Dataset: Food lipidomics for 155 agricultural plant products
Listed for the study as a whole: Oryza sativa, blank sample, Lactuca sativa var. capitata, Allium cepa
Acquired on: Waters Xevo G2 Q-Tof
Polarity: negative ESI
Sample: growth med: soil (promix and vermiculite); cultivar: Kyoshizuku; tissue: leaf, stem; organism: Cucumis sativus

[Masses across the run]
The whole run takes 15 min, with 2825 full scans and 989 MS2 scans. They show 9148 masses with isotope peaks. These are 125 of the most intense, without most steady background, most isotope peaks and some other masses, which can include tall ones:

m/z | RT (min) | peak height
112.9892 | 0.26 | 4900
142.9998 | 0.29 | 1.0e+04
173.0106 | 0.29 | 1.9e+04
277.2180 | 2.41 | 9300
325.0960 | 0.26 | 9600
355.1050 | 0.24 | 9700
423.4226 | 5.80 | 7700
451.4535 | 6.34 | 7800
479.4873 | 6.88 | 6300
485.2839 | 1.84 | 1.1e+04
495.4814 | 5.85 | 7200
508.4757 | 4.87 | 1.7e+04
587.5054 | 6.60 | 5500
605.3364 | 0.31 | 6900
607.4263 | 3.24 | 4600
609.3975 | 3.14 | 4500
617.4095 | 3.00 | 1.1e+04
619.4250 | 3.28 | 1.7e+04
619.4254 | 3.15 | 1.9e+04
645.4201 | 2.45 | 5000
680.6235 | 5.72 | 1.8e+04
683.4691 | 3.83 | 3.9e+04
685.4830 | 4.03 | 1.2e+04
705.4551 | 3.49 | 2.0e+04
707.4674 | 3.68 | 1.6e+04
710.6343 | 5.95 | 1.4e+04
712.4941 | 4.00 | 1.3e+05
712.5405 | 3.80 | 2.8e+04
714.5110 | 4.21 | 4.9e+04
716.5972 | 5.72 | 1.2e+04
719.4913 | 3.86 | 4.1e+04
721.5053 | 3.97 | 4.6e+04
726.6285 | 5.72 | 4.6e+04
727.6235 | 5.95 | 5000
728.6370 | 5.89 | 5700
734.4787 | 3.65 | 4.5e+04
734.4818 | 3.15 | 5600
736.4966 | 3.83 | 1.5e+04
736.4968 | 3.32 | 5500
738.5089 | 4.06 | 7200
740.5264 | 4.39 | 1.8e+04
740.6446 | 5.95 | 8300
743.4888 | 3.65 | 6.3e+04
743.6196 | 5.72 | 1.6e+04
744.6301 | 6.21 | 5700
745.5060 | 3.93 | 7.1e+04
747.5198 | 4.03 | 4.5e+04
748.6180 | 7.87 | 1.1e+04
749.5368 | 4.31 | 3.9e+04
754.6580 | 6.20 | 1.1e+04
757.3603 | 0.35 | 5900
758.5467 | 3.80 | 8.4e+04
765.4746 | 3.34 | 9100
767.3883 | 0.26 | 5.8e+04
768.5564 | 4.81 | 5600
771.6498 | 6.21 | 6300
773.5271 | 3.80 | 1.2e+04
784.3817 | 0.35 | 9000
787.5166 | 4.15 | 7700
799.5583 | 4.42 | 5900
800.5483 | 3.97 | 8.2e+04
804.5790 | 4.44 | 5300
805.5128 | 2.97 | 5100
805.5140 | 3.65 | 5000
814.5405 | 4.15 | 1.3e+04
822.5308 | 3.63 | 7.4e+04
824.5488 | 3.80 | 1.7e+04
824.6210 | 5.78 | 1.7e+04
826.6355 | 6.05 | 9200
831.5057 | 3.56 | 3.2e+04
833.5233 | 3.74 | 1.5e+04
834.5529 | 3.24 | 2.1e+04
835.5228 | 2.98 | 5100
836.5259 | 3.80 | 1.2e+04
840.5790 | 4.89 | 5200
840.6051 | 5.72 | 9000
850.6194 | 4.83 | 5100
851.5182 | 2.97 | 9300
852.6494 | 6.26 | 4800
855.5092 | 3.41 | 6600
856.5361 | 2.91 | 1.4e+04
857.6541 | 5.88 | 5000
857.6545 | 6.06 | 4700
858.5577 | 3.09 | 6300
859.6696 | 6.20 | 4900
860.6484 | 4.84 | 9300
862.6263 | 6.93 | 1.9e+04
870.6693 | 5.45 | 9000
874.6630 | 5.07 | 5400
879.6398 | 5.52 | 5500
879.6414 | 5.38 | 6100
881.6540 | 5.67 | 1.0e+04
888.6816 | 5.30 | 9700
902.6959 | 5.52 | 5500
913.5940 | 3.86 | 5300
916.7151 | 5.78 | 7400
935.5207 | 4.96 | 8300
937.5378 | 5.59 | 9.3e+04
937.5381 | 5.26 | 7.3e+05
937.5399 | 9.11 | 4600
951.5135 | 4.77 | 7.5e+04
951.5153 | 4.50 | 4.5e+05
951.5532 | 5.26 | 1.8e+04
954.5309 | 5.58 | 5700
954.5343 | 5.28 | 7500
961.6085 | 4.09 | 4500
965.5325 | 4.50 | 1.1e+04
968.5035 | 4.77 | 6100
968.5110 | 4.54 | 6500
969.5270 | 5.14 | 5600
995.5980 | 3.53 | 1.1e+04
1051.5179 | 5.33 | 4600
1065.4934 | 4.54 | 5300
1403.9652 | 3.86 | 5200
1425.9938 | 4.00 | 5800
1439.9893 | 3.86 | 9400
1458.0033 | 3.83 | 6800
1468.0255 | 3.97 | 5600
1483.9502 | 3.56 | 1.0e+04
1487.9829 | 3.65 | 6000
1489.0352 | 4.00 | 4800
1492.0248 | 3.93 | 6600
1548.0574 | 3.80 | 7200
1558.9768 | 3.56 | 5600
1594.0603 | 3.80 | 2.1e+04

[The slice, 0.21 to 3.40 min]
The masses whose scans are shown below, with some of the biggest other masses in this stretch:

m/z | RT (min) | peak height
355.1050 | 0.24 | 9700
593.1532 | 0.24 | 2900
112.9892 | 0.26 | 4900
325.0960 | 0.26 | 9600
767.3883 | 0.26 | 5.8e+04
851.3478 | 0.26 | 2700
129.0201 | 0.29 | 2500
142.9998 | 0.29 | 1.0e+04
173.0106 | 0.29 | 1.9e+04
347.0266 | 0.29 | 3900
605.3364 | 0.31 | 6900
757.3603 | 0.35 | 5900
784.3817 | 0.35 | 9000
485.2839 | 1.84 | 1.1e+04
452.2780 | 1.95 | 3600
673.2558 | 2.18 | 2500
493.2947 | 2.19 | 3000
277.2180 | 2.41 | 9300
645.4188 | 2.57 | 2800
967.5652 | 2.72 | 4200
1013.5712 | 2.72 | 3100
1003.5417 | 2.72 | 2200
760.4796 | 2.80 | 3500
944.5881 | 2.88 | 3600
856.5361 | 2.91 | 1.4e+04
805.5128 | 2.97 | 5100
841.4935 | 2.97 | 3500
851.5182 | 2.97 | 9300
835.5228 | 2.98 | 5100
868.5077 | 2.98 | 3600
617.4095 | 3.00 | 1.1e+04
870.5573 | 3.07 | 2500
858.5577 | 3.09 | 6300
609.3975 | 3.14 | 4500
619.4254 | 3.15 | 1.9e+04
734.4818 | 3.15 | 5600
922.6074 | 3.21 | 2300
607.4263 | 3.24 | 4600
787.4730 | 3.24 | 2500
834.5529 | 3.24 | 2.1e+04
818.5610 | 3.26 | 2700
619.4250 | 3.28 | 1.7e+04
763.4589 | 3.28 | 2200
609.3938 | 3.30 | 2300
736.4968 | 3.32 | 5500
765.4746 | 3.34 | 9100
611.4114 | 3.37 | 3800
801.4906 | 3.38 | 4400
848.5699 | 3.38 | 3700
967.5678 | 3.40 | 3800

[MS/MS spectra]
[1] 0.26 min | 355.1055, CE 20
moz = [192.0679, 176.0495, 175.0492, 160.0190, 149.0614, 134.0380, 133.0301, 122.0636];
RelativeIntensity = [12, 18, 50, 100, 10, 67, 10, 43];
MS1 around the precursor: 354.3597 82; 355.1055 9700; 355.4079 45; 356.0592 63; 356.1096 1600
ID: Composition C16H19O9-; not identified further. Some main peaks are unassigned, so the spectrum may be mixed.

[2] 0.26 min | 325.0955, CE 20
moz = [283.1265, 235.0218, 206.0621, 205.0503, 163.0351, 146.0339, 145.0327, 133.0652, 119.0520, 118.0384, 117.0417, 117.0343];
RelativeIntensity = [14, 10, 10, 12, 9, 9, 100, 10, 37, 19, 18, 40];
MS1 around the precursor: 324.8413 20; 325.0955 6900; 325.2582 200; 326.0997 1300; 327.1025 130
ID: Tentative composition C15H17O8-. This scan alone may not settle the call. Some main peaks are unassigned, so the spectrum may be mixed.

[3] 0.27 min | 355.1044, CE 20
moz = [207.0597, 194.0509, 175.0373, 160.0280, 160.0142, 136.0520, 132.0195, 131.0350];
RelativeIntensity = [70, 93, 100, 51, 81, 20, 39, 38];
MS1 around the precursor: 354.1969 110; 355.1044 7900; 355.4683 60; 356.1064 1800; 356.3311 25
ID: Composition C16H19O9-; not identified further. This scan alone may not settle the call. Some main peaks are unassigned, so the spectrum may be mixed.

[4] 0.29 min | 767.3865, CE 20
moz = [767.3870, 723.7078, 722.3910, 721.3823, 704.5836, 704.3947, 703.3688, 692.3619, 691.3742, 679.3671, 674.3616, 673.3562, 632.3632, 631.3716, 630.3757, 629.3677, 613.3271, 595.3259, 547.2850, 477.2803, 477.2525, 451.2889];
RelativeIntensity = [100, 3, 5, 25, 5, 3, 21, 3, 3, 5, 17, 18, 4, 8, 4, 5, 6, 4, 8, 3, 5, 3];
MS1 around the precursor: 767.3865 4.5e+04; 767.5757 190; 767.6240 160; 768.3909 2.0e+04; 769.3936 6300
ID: Neutral losses: CH2O2 to 721.3823, CH2O2 + H2O to 703.3688. No confident formula. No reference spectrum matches.

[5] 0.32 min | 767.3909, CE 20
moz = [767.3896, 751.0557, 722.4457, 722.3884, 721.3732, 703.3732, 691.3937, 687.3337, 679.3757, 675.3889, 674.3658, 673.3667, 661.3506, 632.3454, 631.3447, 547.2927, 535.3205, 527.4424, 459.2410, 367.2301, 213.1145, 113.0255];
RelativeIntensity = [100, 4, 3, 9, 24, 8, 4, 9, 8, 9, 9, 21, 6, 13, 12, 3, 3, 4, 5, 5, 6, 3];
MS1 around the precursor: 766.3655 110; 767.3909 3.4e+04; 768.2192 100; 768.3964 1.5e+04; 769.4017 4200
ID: Neutral losses: CH2O2 + H2O to 703.3732. By mass alone: 113.0255 C5H5O3-. No confident formula. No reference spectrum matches.

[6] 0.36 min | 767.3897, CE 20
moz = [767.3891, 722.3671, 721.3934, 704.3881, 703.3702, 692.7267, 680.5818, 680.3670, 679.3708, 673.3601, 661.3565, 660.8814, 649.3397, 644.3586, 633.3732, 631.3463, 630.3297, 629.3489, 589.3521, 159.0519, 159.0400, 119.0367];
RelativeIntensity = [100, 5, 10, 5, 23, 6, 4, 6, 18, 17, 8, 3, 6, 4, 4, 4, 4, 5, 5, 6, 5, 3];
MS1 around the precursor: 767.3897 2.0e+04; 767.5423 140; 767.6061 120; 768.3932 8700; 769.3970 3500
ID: Neutral losses: CH3NO to 722.3671, CH2O2 + H2O to 703.3702. No confident formula. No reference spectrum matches.

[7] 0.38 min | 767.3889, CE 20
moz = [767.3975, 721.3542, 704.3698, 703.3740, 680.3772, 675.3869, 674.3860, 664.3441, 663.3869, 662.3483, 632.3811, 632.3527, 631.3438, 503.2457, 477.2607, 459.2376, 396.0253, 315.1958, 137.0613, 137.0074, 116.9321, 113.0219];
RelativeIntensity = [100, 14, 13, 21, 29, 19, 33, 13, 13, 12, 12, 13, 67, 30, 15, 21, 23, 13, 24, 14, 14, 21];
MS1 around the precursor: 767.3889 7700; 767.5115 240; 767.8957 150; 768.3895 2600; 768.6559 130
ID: Neutral losses: CH2O2 + H2O to 703.3740. No confident formula. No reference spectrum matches.

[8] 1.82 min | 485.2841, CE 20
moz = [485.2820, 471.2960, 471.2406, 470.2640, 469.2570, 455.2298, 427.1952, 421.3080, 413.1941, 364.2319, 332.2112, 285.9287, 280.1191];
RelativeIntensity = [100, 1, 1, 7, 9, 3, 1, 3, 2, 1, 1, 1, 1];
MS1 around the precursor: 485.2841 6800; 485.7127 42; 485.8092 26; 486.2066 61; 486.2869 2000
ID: Tentative composition C29H42O4P-. This scan alone may not settle the call.

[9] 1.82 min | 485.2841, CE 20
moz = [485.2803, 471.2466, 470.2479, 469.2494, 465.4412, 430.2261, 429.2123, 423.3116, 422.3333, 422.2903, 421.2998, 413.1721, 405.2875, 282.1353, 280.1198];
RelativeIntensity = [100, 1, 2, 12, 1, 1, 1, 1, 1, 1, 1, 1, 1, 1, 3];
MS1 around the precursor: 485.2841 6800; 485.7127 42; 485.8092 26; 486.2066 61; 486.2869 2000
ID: [M-H]- of C29H43O4P; best candidate, uncertain: CC(C)(C)c1cc2c(c(C(C)(C)C)c1)OP(=O)(O)Oc1c(cc(C(C)(C)C)cc1C(C)(C)C)C2. This scan alone may not settle the call.
Structure candidates for C29H43O4P [M-H]-, most likely first: CC(C)(C)c1cc2c(c(C(C)(C)C)c1)OP(=O)(O)Oc1c(cc(C(C)(C)C)cc1C(C)(C)C)C2 (0.58); something else (0.42)
Annotated peaks: 469.2494 = C28H38O4P- (CH4 lost); 485.2803 = precursor

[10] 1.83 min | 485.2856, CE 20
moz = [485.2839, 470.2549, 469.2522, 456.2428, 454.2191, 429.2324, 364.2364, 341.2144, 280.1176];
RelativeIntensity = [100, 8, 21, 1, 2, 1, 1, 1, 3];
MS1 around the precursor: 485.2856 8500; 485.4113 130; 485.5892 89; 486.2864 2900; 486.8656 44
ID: [M-H]- of C29H43O4P; best candidate, uncertain: CC(C)(C)c1cc2c(c(C(C)(C)C)c1)OP(=O)(O)Oc1c(cc(C(C)(C)C)cc1C(C)(C)C)C2. This scan alone may not settle the call.
Structure candidates for C29H43O4P [M-H]-, most likely first: CC(C)(C)c1cc2c(c(C(C)(C)C)c1)OP(=O)(O)Oc1c(cc(C(C)(C)C)cc1C(C)(C)C)C2 (0.58); something else (0.42)
Annotated peaks: 469.2522 = C28H38O4P- (CH4 lost); 485.2839 = precursor

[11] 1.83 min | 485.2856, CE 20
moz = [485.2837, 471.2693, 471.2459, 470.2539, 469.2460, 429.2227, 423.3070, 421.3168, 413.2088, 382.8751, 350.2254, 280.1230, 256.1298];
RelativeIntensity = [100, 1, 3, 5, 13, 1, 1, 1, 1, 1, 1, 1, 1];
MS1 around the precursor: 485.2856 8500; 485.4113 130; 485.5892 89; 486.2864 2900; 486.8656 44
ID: Tentative composition C29H42O4P-. This scan alone may not settle the call.

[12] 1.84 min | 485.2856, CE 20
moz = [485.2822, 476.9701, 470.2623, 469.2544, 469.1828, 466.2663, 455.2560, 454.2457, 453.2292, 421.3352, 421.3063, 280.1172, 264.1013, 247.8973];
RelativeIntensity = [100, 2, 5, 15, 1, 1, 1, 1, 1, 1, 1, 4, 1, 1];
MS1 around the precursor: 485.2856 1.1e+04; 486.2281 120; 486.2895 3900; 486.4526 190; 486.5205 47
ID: [M-H]- of C29H43O4P; best candidate, uncertain: CC(C)(C)c1cc2c(c(C(C)(C)C)c1)OP(=O)(O)Oc1c(cc(C(C)(C)C)cc1C(C)(C)C)C2. This scan alone may not settle the call.
Structure candidates for C29H43O4P [M-H]-, most likely first: CC(C)(C)c1cc2c(c(C(C)(C)C)c1)OP(=O)(O)Oc1c(cc(C(C)(C)C)cc1C(C)(C)C)C2 (0.58); something else (0.42)
Annotated peaks: 469.2544 = C28H38O4P- (CH4 lost); 470.2623 = C28H39O4P-•; 485.2822 = precursor

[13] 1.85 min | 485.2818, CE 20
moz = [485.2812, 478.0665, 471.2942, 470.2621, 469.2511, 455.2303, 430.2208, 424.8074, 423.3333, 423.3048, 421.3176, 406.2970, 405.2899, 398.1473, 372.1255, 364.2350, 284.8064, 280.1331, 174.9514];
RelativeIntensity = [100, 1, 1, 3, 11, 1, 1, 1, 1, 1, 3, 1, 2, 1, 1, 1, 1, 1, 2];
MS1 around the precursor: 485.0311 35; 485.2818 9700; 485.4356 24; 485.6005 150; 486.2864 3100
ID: [M-H]- of C29H43O4P; best candidate, uncertain: CC(C)(C)c1cc2c(c(C(C)(C)C)c1)OP(=O)(O)Oc1c(cc(C(C)(C)C)cc1C(C)(C)C)C2. This scan alone may not settle the call.
Structure candidates for C29H43O4P [M-H]-, most likely first: CC(C)(C)c1cc2c(c(C(C)(C)C)c1)OP(=O)(O)Oc1c(cc(C(C)(C)C)cc1C(C)(C)C)C2 (0.58); something else (0.42)
Annotated peaks: 469.2511 = C28H38O4P- (CH4 lost); 470.2621 = C28H39O4P-•; 485.2812 = precursor

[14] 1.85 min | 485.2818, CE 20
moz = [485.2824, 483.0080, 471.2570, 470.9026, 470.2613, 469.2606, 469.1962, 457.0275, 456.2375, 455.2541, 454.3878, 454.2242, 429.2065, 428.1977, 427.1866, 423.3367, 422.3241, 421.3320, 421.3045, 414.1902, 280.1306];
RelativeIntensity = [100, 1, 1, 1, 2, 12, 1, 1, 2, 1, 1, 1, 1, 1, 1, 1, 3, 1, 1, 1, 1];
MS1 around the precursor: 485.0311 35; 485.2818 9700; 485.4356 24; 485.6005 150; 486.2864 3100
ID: Tentative composition C29H42O4P-. This scan alone may not settle the call.

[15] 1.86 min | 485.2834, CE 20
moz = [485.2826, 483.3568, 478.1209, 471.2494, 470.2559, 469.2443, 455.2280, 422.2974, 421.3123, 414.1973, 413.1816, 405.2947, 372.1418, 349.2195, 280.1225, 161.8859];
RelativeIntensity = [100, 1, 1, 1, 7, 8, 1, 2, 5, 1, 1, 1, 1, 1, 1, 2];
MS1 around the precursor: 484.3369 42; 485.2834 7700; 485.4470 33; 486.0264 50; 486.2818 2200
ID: Tentative composition C29H42O4P-. This scan alone may not settle the call.

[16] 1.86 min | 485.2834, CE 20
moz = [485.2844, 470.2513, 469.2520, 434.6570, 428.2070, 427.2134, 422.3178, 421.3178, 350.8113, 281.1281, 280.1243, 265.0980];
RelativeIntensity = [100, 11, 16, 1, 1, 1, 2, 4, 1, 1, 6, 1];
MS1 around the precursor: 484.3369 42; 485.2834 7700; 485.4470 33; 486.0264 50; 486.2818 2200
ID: [M-H]- of C29H43O4P; best candidate, uncertain: CC(C)(C)c1cc2c(c(C(C)(C)C)c1)OP(=O)(O)Oc1c(cc(C(C)(C)C)cc1C(C)(C)C)C2. This scan alone may not settle the call.
Structure candidates for C29H43O4P [M-H]-, most likely first: CC(C)(C)c1cc2c(c(C(C)(C)C)c1)OP(=O)(O)Oc1c(cc(C(C)(C)C)cc1C(C)(C)C)C2 (0.58); something else (0.42)
Annotated peaks: 280.1243 = C15H21O3P-•; 469.2520 = C28H38O4P- (CH4 lost); 485.2844 = precursor

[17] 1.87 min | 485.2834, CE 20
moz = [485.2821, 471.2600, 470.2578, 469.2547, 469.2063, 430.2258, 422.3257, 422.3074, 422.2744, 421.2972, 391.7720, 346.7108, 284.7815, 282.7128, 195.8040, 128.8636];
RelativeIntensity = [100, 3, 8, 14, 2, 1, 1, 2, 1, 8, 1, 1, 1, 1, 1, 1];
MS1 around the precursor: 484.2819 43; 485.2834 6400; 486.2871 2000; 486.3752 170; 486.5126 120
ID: [M-H]- of C29H43O4P; best candidate, uncertain: CC(C)(C)c1cc2c(c(C(C)(C)C)c1)OP(=O)(O)Oc1c(cc(C(C)(C)C)cc1C(C)(C)C)C2. This scan alone may not settle the call.
Structure candidates for C29H43O4P [M-H]-, most likely first: CC(C)(C)c1cc2c(c(C(C)(C)C)c1)OP(=O)(O)Oc1c(cc(C(C)(C)C)cc1C(C)(C)C)C2 (0.58); something else (0.42)
Annotated peaks: 469.2547 = C28H38O4P- (CH4 lost); 470.2578 = C28H39O4P-•; 485.2821 = precursor

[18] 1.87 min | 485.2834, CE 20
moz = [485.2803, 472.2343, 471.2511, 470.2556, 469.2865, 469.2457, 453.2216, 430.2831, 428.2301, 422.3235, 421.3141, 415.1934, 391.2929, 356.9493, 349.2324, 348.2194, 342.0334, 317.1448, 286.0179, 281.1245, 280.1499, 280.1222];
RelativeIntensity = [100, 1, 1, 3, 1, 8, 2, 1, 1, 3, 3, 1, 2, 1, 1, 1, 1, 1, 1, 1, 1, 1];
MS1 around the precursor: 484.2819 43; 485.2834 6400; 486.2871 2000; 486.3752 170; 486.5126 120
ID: Tentative composition C29H42O4P-. This scan alone may not settle the call.

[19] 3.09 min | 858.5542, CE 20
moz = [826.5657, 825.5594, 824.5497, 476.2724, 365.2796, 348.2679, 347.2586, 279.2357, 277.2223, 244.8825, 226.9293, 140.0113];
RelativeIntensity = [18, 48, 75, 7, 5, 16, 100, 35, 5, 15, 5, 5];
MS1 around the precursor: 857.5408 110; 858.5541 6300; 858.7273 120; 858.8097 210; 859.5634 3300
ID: Tentative composition C45H81NO12P-. This scan alone may not settle the call.

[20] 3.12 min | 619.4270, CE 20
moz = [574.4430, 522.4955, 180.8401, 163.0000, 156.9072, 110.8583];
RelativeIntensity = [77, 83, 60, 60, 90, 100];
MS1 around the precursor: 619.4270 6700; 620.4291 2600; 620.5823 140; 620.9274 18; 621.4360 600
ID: Composition C36H59O8-; not identified further. This scan alone may not settle the call. Some main peaks are unassigned, so the spectrum may be mixed.

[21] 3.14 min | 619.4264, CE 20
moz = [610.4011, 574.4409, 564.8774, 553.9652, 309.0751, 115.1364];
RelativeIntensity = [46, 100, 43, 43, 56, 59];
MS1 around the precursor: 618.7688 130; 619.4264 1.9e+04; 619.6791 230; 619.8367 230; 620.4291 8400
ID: Tentative composition C36H59O8-. This scan alone may not settle the call.

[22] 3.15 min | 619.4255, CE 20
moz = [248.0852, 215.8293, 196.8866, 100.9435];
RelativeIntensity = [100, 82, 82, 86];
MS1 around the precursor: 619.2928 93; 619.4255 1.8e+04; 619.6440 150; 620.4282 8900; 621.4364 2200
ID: Tentative composition C36H59O8-. Some main peaks are unassigned, so the spectrum may be mixed.

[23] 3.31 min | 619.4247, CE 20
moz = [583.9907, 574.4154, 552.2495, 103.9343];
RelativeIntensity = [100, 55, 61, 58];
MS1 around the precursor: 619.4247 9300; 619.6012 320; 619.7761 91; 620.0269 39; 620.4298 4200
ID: Tentative composition C36H59O8-. This scan alone may not settle the call. Some main peaks are unassigned, so the spectrum may be mixed.

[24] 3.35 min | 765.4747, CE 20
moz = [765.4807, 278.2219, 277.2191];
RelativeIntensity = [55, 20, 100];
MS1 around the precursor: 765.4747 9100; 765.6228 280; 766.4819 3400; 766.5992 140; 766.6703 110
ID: No confident formula. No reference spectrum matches.

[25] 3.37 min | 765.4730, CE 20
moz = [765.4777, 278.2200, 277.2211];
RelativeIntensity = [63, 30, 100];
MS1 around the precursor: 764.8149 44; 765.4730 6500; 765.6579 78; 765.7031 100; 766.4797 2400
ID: Composition C42H70O10P-; not identified further. This ion alone may not settle the call. Some main peaks are unassigned, so the spectrum may be mixed.

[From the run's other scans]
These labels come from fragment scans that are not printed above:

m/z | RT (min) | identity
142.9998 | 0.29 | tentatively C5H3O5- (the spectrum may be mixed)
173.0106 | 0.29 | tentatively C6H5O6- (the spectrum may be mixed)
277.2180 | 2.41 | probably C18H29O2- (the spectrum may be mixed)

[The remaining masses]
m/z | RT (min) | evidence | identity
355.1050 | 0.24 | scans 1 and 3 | probably C16H19O9- (the spectrum may be mixed)
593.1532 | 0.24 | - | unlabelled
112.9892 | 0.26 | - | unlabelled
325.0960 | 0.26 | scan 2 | tentatively C15H17O8- (the spectrum may be mixed)
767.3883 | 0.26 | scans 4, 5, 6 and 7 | unlabelled
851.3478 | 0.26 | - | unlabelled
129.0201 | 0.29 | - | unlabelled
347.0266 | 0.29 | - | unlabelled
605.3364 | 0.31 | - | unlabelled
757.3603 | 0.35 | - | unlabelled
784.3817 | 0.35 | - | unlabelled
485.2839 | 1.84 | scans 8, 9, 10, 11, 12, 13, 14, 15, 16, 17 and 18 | tentatively CC(C)(C)c1cc2c(c(C(C)(C)C)c1)OP(=O)(O)Oc1c(cc(C(C)(C)C)cc1C(C)(C)C)C2, C29H43O4P [M-H]-, usually a lab contaminant
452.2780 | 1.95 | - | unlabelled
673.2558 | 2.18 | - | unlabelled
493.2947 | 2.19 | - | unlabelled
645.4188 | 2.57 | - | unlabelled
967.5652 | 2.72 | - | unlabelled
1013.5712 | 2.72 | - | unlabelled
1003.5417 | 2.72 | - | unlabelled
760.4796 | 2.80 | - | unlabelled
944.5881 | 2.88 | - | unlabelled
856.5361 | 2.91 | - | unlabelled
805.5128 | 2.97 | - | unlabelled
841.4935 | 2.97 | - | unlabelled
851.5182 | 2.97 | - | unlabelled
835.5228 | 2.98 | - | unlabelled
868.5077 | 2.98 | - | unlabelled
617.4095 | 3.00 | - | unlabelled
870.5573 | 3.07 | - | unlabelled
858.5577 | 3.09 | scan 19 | tentatively C45H81NO12P-
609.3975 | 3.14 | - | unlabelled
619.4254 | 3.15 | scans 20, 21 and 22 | probably C36H59O8- (the spectrum may be mixed)
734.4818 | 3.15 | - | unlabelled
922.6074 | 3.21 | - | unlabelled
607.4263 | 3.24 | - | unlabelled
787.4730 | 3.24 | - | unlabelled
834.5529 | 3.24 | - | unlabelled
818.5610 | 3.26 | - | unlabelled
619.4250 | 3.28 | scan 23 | tentatively C36H59O8- (the spectrum may be mixed)
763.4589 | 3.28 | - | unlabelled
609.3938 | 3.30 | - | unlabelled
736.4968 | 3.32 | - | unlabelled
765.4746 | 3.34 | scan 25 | probably C42H70O10P- (the spectrum may be mixed)
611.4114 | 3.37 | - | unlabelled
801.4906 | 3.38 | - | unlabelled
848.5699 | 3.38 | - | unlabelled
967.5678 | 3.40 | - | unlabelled